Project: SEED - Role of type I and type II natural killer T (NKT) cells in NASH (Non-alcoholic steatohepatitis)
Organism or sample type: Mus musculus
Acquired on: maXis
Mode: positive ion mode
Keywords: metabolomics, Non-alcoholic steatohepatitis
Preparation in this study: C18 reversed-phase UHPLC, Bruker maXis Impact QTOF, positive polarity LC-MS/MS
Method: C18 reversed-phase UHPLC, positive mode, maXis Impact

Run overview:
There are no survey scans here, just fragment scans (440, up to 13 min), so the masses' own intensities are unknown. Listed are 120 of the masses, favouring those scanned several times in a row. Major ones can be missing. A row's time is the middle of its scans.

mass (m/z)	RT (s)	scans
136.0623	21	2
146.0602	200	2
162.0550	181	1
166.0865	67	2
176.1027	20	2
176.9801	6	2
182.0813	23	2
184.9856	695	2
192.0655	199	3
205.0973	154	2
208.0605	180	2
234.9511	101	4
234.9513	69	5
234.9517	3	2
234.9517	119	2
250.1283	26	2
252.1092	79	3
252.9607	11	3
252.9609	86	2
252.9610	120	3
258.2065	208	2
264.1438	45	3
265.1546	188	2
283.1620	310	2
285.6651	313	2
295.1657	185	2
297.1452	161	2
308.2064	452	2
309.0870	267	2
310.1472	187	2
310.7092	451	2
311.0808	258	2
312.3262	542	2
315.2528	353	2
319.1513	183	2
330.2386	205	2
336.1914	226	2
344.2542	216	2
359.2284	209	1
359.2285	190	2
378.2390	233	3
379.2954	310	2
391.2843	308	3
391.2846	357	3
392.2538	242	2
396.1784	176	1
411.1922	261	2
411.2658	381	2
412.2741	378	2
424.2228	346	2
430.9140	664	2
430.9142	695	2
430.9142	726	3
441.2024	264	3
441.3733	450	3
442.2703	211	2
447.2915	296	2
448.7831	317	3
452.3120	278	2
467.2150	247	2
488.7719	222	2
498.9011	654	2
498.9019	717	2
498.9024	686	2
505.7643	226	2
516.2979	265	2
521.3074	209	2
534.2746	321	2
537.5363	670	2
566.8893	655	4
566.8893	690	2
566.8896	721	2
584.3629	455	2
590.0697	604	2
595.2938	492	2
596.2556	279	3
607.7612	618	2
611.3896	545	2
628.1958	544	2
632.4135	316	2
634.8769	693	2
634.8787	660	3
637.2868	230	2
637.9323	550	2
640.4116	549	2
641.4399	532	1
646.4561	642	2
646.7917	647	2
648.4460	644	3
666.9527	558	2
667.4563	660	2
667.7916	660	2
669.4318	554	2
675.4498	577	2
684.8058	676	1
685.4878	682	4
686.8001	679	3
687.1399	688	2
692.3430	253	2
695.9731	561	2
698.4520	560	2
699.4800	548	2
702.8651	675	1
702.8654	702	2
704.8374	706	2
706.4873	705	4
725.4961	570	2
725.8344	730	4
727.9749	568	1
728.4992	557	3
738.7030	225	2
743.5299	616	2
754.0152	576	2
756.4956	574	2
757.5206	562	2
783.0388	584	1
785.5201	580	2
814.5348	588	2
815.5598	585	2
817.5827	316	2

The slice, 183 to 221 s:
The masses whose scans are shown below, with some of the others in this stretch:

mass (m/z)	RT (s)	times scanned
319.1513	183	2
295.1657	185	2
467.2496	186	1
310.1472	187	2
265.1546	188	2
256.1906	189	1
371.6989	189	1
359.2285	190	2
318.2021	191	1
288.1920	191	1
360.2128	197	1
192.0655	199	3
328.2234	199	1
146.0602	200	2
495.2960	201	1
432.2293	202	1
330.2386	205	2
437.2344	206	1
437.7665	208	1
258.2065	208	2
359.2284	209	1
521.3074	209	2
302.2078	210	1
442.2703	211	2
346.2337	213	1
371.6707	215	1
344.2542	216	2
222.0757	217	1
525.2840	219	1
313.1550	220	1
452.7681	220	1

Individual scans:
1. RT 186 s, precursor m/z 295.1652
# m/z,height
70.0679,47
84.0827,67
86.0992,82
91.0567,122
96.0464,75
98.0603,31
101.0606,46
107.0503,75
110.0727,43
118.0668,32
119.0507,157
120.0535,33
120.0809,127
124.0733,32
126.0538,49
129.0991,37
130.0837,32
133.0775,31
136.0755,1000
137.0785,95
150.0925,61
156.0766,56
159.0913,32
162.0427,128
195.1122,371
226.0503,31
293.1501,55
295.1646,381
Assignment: [M+H]+ of C15H22N2O4; probably H-Tyr-Leu-OH, CC(C)CC(NC(=O)C(N)Cc1ccc(O)cc1)C(=O)O or a near isomer. Estimated probability 0.85. Class: Carboxylic acids and derivatives. This scan alone may not settle the call.
Peak assignments:
- 101.0606 = C5H9O2+
- 107.0503 = C7H7O+
- 120.0809 = C8H10N+
- 136.0755 = C8H10NO+
- 150.0925 = C9H12NO+
- 162.0427 = C8H6N2O2+•
- 295.1646 = C15H23N2O4+ (precursor)

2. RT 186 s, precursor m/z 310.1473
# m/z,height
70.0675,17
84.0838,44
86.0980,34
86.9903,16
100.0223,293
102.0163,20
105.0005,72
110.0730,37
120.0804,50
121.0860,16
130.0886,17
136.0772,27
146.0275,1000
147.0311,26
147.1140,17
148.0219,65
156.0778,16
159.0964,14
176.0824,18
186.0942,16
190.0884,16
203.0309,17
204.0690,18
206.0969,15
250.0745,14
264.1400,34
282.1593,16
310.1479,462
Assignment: Ion C16H24NO3S+, likely [M+H]+ of C16H23NO3S; structure open. This scan alone may not settle the call. Estimated probability 0.70.
Chance of each structure for C16H23NO3S [M+H]+:
- CCC(C)(C)c1ccc(OCC2NC(C(=O)O)CS2)cc1: 0.21
- Cc1ccc(C(C)(C)C)c(OCC2NC(C(=O)O)CS2)c1: 0.04
- other: 0.75
Peak assignments:
- 100.0223 = C4H6NS+
- 105.0005 = C3H5O2S+
- 120.0804 = C8H10N+
- 146.0275 = C5H8NO2S+
- 148.0219 = C8H6NS+
- 310.1479 = C16H24NO3S+ (precursor)

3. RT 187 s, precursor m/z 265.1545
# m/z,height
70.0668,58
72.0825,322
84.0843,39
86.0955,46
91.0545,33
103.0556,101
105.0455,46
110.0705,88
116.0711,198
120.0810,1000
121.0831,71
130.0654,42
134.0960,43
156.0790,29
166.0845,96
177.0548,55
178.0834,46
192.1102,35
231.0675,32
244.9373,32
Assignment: [M+H]+ of C14H20N2O3; best candidate, uncertain: 2-(5-aminopentanoylamino)-3-phenylpropanoic acid, NCCCCC(=O)NC(Cc1ccccc1)C(=O)O. This scan alone may not settle the call. Estimated probability 0.69.
Chance of each structure for C14H20N2O3 [M+H]+:
- 2-(5-aminopentanoylamino)-3-phenylpropanoic acid, NCCCCC(=O)NC(Cc1ccccc1)C(=O)O: 0.69
- other: 0.31
Peak assignments:
- 105.0455 = C6H5N2+
- 116.0711 = C5H10NO2+
- 120.0810 = C8H10N+
- 130.0654 = C9H8N+
- 134.0960 = C9H12N+
- 177.0548 = C10H9O3+

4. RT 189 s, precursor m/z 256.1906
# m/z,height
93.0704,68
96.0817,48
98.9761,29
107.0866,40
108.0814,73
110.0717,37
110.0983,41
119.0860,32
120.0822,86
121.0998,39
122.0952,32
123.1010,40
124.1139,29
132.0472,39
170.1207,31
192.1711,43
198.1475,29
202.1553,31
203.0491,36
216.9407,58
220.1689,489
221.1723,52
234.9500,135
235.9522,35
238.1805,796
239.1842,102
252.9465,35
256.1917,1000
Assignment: The ion is C14H26NO3+. This scan alone may not settle the call.

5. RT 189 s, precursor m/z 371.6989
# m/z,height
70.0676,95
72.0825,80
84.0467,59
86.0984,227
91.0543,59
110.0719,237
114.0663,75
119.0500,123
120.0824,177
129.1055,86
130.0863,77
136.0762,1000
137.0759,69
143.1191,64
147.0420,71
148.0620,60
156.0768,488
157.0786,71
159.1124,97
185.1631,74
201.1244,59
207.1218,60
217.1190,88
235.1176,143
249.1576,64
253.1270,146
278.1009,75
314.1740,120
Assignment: By mass alone: 156.0768 C6H10N3O2+, 148.0620 C6H6N5+, 136.0762 C8H10NO+, 114.0663 C4H8N3O+, 91.0543 C7H7+. Often a marker: 136.0762 (tyrosine immonium); isomers are possible.

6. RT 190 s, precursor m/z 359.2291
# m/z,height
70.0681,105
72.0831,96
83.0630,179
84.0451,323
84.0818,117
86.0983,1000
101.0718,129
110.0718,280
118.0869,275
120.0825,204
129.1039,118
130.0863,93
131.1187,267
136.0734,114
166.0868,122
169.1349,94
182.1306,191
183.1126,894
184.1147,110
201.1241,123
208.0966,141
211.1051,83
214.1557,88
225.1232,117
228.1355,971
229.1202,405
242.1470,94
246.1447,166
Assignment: Ion C16H31N4O5+, likely [M+H]+ of C16H30N4O5; structure open. Estimated probability 0.99. Class: Carboxylic acids and derivatives.
Chance of each structure for C16H30N4O5 [M+H]+:
- Ile-Gln-Val, CCC(C)C(N)C(=O)NC(CCC(N)=O)C(=O)NC(C(=O)O)C(C)C: 0.19
- Leu-Gln-Val, CC(C)CC(N)C(=O)NC(CCC(N)=O)C(=O)NC(C(=O)O)C(C)C: 0.09
- other: 0.72
Peak assignments:
- 84.0451 = C4H6NO+
- 84.0818 = C5H10N+
- 101.0718 = C4H9N2O+
- 110.0718 = C5H8N3+
- 118.0869 = C5H12NO2+
- 130.0863 = C6H12NO2+
- 131.1187 = C6H15N2O+
- 166.0868 = C9H12NO2+
- 169.1349 = C9H17N2O+
- 183.1126 = C9H15N2O2+
- 201.1241 = C9H17N2O3+
- 211.1051 = C5H15N4O5+
- 214.1557 = C10H20N3O2+
- 225.1232 = C11H17N2O3+
- 228.1355 = C10H18N3O3+
- 246.1447 = C10H20N3O4+

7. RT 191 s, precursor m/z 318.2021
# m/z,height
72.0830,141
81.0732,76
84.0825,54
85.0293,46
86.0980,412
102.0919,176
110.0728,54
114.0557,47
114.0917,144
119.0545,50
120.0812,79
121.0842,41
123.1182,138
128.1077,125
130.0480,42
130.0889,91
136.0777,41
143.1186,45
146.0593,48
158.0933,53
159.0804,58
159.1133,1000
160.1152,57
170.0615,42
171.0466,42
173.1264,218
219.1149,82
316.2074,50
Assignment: Ion C14H28N3O5+, likely [M+H]+ of C14H27N3O5; structure open. This scan alone may not settle the call. Estimated probability 0.92.
Chance of each structure for C14H27N3O5 [M+H]+:
- Ser-Val-Leu, CC(C)CC(NC(=O)C(NC(=O)C(N)CO)C(C)C)C(=O)O: 0.07
- Ser-Val-Ile, CCC(C)C(NC(=O)C(NC(=O)C(N)CO)C(C)C)C(=O)O: 0.05
- Ser-Leu-Val, CC(C)CC(NC(=O)C(N)CO)C(=O)NC(C(=O)O)C(C)C: 0.03
- other: 0.85
Peak assignments:
- 85.0293 = C4H5O2+
- 102.0919 = C5H12NO+
- 114.0557 = C5H8NO2+
- 114.0917 = C6H12NO+
- 120.0812 = C8H10N+
- 128.1077 = C7H14NO+
- 143.1186 = C7H15N2O+
- 158.0933 = C6H12N3O2+
- 159.0804 = C11H11O+
- 159.1133 = C7H15N2O2+

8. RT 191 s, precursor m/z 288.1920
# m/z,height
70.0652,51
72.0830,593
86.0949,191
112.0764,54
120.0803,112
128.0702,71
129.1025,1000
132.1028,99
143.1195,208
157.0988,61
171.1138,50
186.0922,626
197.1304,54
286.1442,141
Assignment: Ion C13H26N3O4+, likely [M+H]+ of C13H25N3O4; structure open. Some main peaks are unassigned, so the spectrum may be mixed.

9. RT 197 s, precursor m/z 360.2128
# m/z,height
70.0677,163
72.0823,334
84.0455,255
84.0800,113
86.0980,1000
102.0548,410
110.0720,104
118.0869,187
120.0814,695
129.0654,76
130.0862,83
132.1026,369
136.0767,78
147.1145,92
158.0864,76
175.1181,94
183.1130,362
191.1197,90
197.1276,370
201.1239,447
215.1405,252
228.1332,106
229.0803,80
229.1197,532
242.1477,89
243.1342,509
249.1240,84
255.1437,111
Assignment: Ion C16H30N3O6+, likely [M+H]+ of C16H29N3O6; structure open. Estimated probability 0.85.
Peak assignments:
- 84.0455 = C4H6NO+
- 84.0800 = C5H10N+
- 102.0548 = C4H8NO2+
- 110.0720 = C5H8N3+
- 118.0869 = C5H12NO2+
- 120.0814 = C8H10N+
- 129.0654 = C5H9N2O2+
- 130.0862 = C6H12NO2+
- 132.1026 = C6H14NO2+
- 136.0767 = C8H10NO+
- 183.1130 = C9H15N2O2+
- 201.1239 = C9H17N2O3+
- 215.1405 = C10H19N2O3+
- 229.1197 = C10H17N2O4+
- 243.1342 = C11H19N2O4+
- 249.1240 = C13H17N2O3+

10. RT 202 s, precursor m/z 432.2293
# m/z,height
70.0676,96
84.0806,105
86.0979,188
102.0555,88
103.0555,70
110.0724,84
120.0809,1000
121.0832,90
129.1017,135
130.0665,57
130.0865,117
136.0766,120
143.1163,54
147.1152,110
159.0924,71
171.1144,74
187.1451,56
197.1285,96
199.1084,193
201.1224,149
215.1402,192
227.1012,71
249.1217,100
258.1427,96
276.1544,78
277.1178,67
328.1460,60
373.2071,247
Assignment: By mass alone: 159.0924 C10H11N2+, 136.0766 C8H10NO+, 130.0865 C6H12NO2+, 120.0809 C8H10N+, 102.0555 C4H8NO2+, 84.0806 C5H10N+. Often a marker: 120.0809 (phenylalanine immonium); isomers are possible.

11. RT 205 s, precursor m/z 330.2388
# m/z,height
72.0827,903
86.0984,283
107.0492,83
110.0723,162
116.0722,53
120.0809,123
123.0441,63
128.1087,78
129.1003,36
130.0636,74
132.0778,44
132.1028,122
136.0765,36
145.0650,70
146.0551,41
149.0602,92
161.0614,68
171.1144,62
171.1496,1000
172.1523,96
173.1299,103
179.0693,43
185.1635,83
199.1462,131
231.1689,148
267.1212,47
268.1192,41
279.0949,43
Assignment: The ion is C16H32N3O4+. This scan alone may not settle the call.

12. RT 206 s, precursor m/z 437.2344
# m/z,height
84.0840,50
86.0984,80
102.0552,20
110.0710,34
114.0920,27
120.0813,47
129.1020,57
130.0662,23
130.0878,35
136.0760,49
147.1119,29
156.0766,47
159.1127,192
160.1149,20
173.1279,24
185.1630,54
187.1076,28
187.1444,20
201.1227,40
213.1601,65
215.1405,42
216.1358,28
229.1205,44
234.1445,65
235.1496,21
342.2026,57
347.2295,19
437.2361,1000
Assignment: By mass alone: 156.0766 C6H10N3O2+, 136.0760 C8H10NO+, 130.0662 C9H8N+, 120.0813 C8H10N+, 114.0920 C6H12NO+, 110.0710 C5H8N3+, 102.0552 C4H8NO2+. Often a marker: 136.0760 (tyrosine immonium), 120.0813 (phenylalanine immonium), 110.0710 (histidine immonium); isomers are possible.

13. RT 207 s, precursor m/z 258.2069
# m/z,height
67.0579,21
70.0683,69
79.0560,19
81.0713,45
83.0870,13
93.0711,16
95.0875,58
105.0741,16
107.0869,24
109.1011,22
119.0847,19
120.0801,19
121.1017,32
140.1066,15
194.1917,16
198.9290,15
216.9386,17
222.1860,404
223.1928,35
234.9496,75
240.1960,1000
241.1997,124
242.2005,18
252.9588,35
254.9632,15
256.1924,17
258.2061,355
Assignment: Ion C14H28NO3+, likely [M+H]+ of C14H27NO3; structure open. This scan alone may not settle the call. Estimated probability 0.86.
Chance of each structure for C14H27NO3 [M+H]+:
- CC1NC(CCCCCCCC(=O)O)CCC1O: 0.10
- other: 0.90
Peak assignments:
- 222.1860 = C14H24NO+
- 240.1960 = C14H26NO2+
- 258.2061 = C14H28NO3+ (precursor)

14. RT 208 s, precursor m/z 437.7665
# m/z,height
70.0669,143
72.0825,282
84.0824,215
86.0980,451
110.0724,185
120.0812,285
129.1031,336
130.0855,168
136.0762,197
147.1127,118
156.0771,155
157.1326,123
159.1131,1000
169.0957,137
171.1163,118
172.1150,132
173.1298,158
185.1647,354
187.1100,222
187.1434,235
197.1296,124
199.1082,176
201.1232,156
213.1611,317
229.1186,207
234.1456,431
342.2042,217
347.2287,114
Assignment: By mass alone: 171.1163 C13H15+, 159.1131 C7H15N2O2+, 156.0771 C6H10N3O2+, 147.1127 C6H15N2O2+, 136.0762 C8H10NO+, 129.1031 C6H13N2O+, 120.0812 C8H10N+. Often a marker: 136.0762 (tyrosine immonium), 120.0812 (phenylalanine immonium); isomers are possible.

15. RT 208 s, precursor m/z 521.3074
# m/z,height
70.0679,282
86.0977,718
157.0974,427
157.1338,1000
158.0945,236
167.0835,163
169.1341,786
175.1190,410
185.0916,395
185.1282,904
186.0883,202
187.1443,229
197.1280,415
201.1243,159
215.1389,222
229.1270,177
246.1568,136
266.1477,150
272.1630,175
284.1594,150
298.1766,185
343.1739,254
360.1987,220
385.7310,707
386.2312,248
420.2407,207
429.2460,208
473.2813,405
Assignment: By mass alone: 169.1341 C9H17N2O+, 157.1338 C8H17N2O+, 157.0974 C7H13N2O2+.

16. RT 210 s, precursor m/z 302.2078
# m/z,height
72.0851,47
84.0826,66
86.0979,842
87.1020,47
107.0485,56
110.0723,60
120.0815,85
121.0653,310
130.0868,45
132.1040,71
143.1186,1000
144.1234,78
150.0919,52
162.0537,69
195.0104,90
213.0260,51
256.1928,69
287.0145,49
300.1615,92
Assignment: Tentative composition C14H28N3O4+. Estimated probability 0.88.
Peak assignments:
- 107.0485 = C7H7O+
- 110.0723 = C5H8N3+
- 120.0815 = C8H10N+
- 121.0653 = C8H9O+
- 130.0868 = C6H12NO2+
- 143.1186 = C7H15N2O+
- 150.0919 = C9H12NO+

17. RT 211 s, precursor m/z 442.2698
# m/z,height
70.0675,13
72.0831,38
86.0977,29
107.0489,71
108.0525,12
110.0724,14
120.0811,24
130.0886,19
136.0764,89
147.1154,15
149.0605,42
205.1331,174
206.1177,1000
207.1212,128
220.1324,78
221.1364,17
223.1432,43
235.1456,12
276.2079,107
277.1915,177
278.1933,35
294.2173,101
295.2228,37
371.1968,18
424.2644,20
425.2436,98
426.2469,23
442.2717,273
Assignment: Ion C25H36N3O4+, likely [M+H]+ of C25H35N3O4; structure open. Estimated probability 0.87. Class: Phenols.
Chance of each structure for C25H35N3O4 [M+H]+:
- NCCCCN(CCCNC(=O)CCc1ccc(O)cc1)C(=O)CCc1ccc(O)cc1 (in silico): 0.11
- O=C(CCc1ccc(O)cc1)NCCCCNCCCNC(=O)CCc1ccc(O)cc1 (in silico): 0.05
- other: 0.84
Peak assignments:
- 107.0489 = C7H7O+
- 136.0764 = C8H10NO+
- 149.0605 = C9H9O2+
- 205.1331 = C12H17N2O+
- 206.1177 = C12H16NO2+
- 276.2079 = C16H26N3O+
- 277.1915 = C16H25N2O2+
- 294.2173 = C16H28N3O2+
- 425.2436 = C25H33N2O4+
- 442.2717 = C25H36N3O4+ (precursor)

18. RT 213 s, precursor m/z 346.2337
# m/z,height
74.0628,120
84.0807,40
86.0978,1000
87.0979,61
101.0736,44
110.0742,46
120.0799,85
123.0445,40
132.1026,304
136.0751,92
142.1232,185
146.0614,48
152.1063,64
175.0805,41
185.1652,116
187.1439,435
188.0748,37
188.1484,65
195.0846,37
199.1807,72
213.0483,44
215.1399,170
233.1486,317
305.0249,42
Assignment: The ion is C16H32N3O5+. This scan alone may not settle the call.

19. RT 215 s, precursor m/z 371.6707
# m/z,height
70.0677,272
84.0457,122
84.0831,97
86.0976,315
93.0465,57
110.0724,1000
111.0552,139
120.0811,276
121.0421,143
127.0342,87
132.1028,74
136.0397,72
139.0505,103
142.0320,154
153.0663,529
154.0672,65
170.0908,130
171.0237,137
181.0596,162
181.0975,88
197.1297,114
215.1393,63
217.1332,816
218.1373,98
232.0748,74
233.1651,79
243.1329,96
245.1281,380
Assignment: By mass alone: 153.0663 C7H9N2O2+, 139.0505 C6H7N2O2+, 132.1028 C6H14NO2+, 120.0811 C8H10N+, 111.0552 C5H7N2O+. Often a marker: 120.0811 (phenylalanine immonium); isomers are possible.

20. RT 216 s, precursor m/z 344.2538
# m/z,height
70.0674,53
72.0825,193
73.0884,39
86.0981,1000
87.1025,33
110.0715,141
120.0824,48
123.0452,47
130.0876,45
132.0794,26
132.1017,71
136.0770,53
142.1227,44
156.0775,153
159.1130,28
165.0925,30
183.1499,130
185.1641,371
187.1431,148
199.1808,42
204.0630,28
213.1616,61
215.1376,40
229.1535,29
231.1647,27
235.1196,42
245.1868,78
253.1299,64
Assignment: The ion is C17H34N3O4+. This scan alone may not settle the call. Some main peaks are unassigned, so the spectrum may be mixed.

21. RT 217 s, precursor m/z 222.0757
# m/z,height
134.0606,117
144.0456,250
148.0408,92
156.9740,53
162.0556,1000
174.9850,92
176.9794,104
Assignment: Ion C11H12NO4+, likely [M+H]+ of C11H11NO4; structure open. Estimated probability 0.92. Class: Indoles and derivatives. This scan alone may not settle the call.
Chance of each structure for C11H11NO4 [M+H]+:
- 3,5-dihydroxy-3-(2-oxopropyl)-1H-indol-2-one, CC(=O)CC1(O)C(=O)Nc2ccc(O)cc21: 0.19
- Methyl 5-hydroxyoxindole-3-acetate, COC(=O)CC1C(=O)Nc2ccc(O)cc21: 0.14
- (7-hydroxy-2-oxo-3,4-dihydro-1H-quinolin-3-yl) acetate, CC(=O)OC1Cc2ccc(O)cc2NC1=O: 0.03
- other: 0.64
Peak assignments:
- 134.0606 = C8H8NO+
- 144.0456 = C9H6NO+
- 162.0556 = C9H8NO2+

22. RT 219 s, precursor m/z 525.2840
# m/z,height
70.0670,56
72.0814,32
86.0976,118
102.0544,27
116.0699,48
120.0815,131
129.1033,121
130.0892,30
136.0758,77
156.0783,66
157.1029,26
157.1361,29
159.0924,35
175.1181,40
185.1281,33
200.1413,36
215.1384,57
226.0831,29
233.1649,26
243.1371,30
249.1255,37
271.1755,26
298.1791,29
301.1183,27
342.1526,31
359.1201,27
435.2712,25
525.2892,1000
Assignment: By mass alone: 159.0924 C10H11N2+, 129.1033 C6H13N2O+, 120.0815 C8H10N+, 102.0544 C4H8NO2+, 72.0814 C4H10N+. Often a marker: 159.0924 (tryptophan immonium), 120.0815 (phenylalanine immonium); isomers are possible.

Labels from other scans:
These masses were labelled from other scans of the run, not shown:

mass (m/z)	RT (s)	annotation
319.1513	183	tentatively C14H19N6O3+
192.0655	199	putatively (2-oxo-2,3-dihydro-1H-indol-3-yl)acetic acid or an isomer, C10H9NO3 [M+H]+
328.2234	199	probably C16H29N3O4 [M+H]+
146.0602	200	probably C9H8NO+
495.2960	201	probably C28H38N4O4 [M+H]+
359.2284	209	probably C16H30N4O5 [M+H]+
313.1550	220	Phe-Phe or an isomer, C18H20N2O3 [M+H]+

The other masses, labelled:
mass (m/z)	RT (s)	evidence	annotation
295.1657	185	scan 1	likely H-Tyr-Leu-OH or an isomer, C15H22N2O4 [M+H]+
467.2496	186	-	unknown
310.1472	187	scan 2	probably C16H23NO3S [M+H]+
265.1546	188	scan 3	tentatively 2-(5-aminopentanoylamino)-3-phenylpropanoic acid, C14H20N2O3 [M+H]+
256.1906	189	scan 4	probably C14H26NO3+
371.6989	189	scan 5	unknown
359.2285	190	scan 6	probably C16H30N4O5 [M+H]+
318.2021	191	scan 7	probably C14H27N3O5 [M+H]+
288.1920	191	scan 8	probably C13H25N3O4 [M+H]+ (the spectrum may be mixed)
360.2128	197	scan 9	probably C16H29N3O6 [M+H]+
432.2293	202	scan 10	unknown
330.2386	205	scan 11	probably C16H32N3O4+
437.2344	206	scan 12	unknown
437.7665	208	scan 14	unknown
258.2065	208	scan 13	probably C14H27NO3 [M+H]+
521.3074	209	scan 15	unknown
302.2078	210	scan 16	tentatively C14H28N3O4+
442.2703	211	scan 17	probably C25H35N3O4 [M+H]+
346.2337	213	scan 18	probably C16H32N3O5+
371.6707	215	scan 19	unknown
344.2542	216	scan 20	probably C17H34N3O4+ (the spectrum may be mixed)
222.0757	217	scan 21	probably C11H11NO4 [M+H]+
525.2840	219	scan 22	unknown
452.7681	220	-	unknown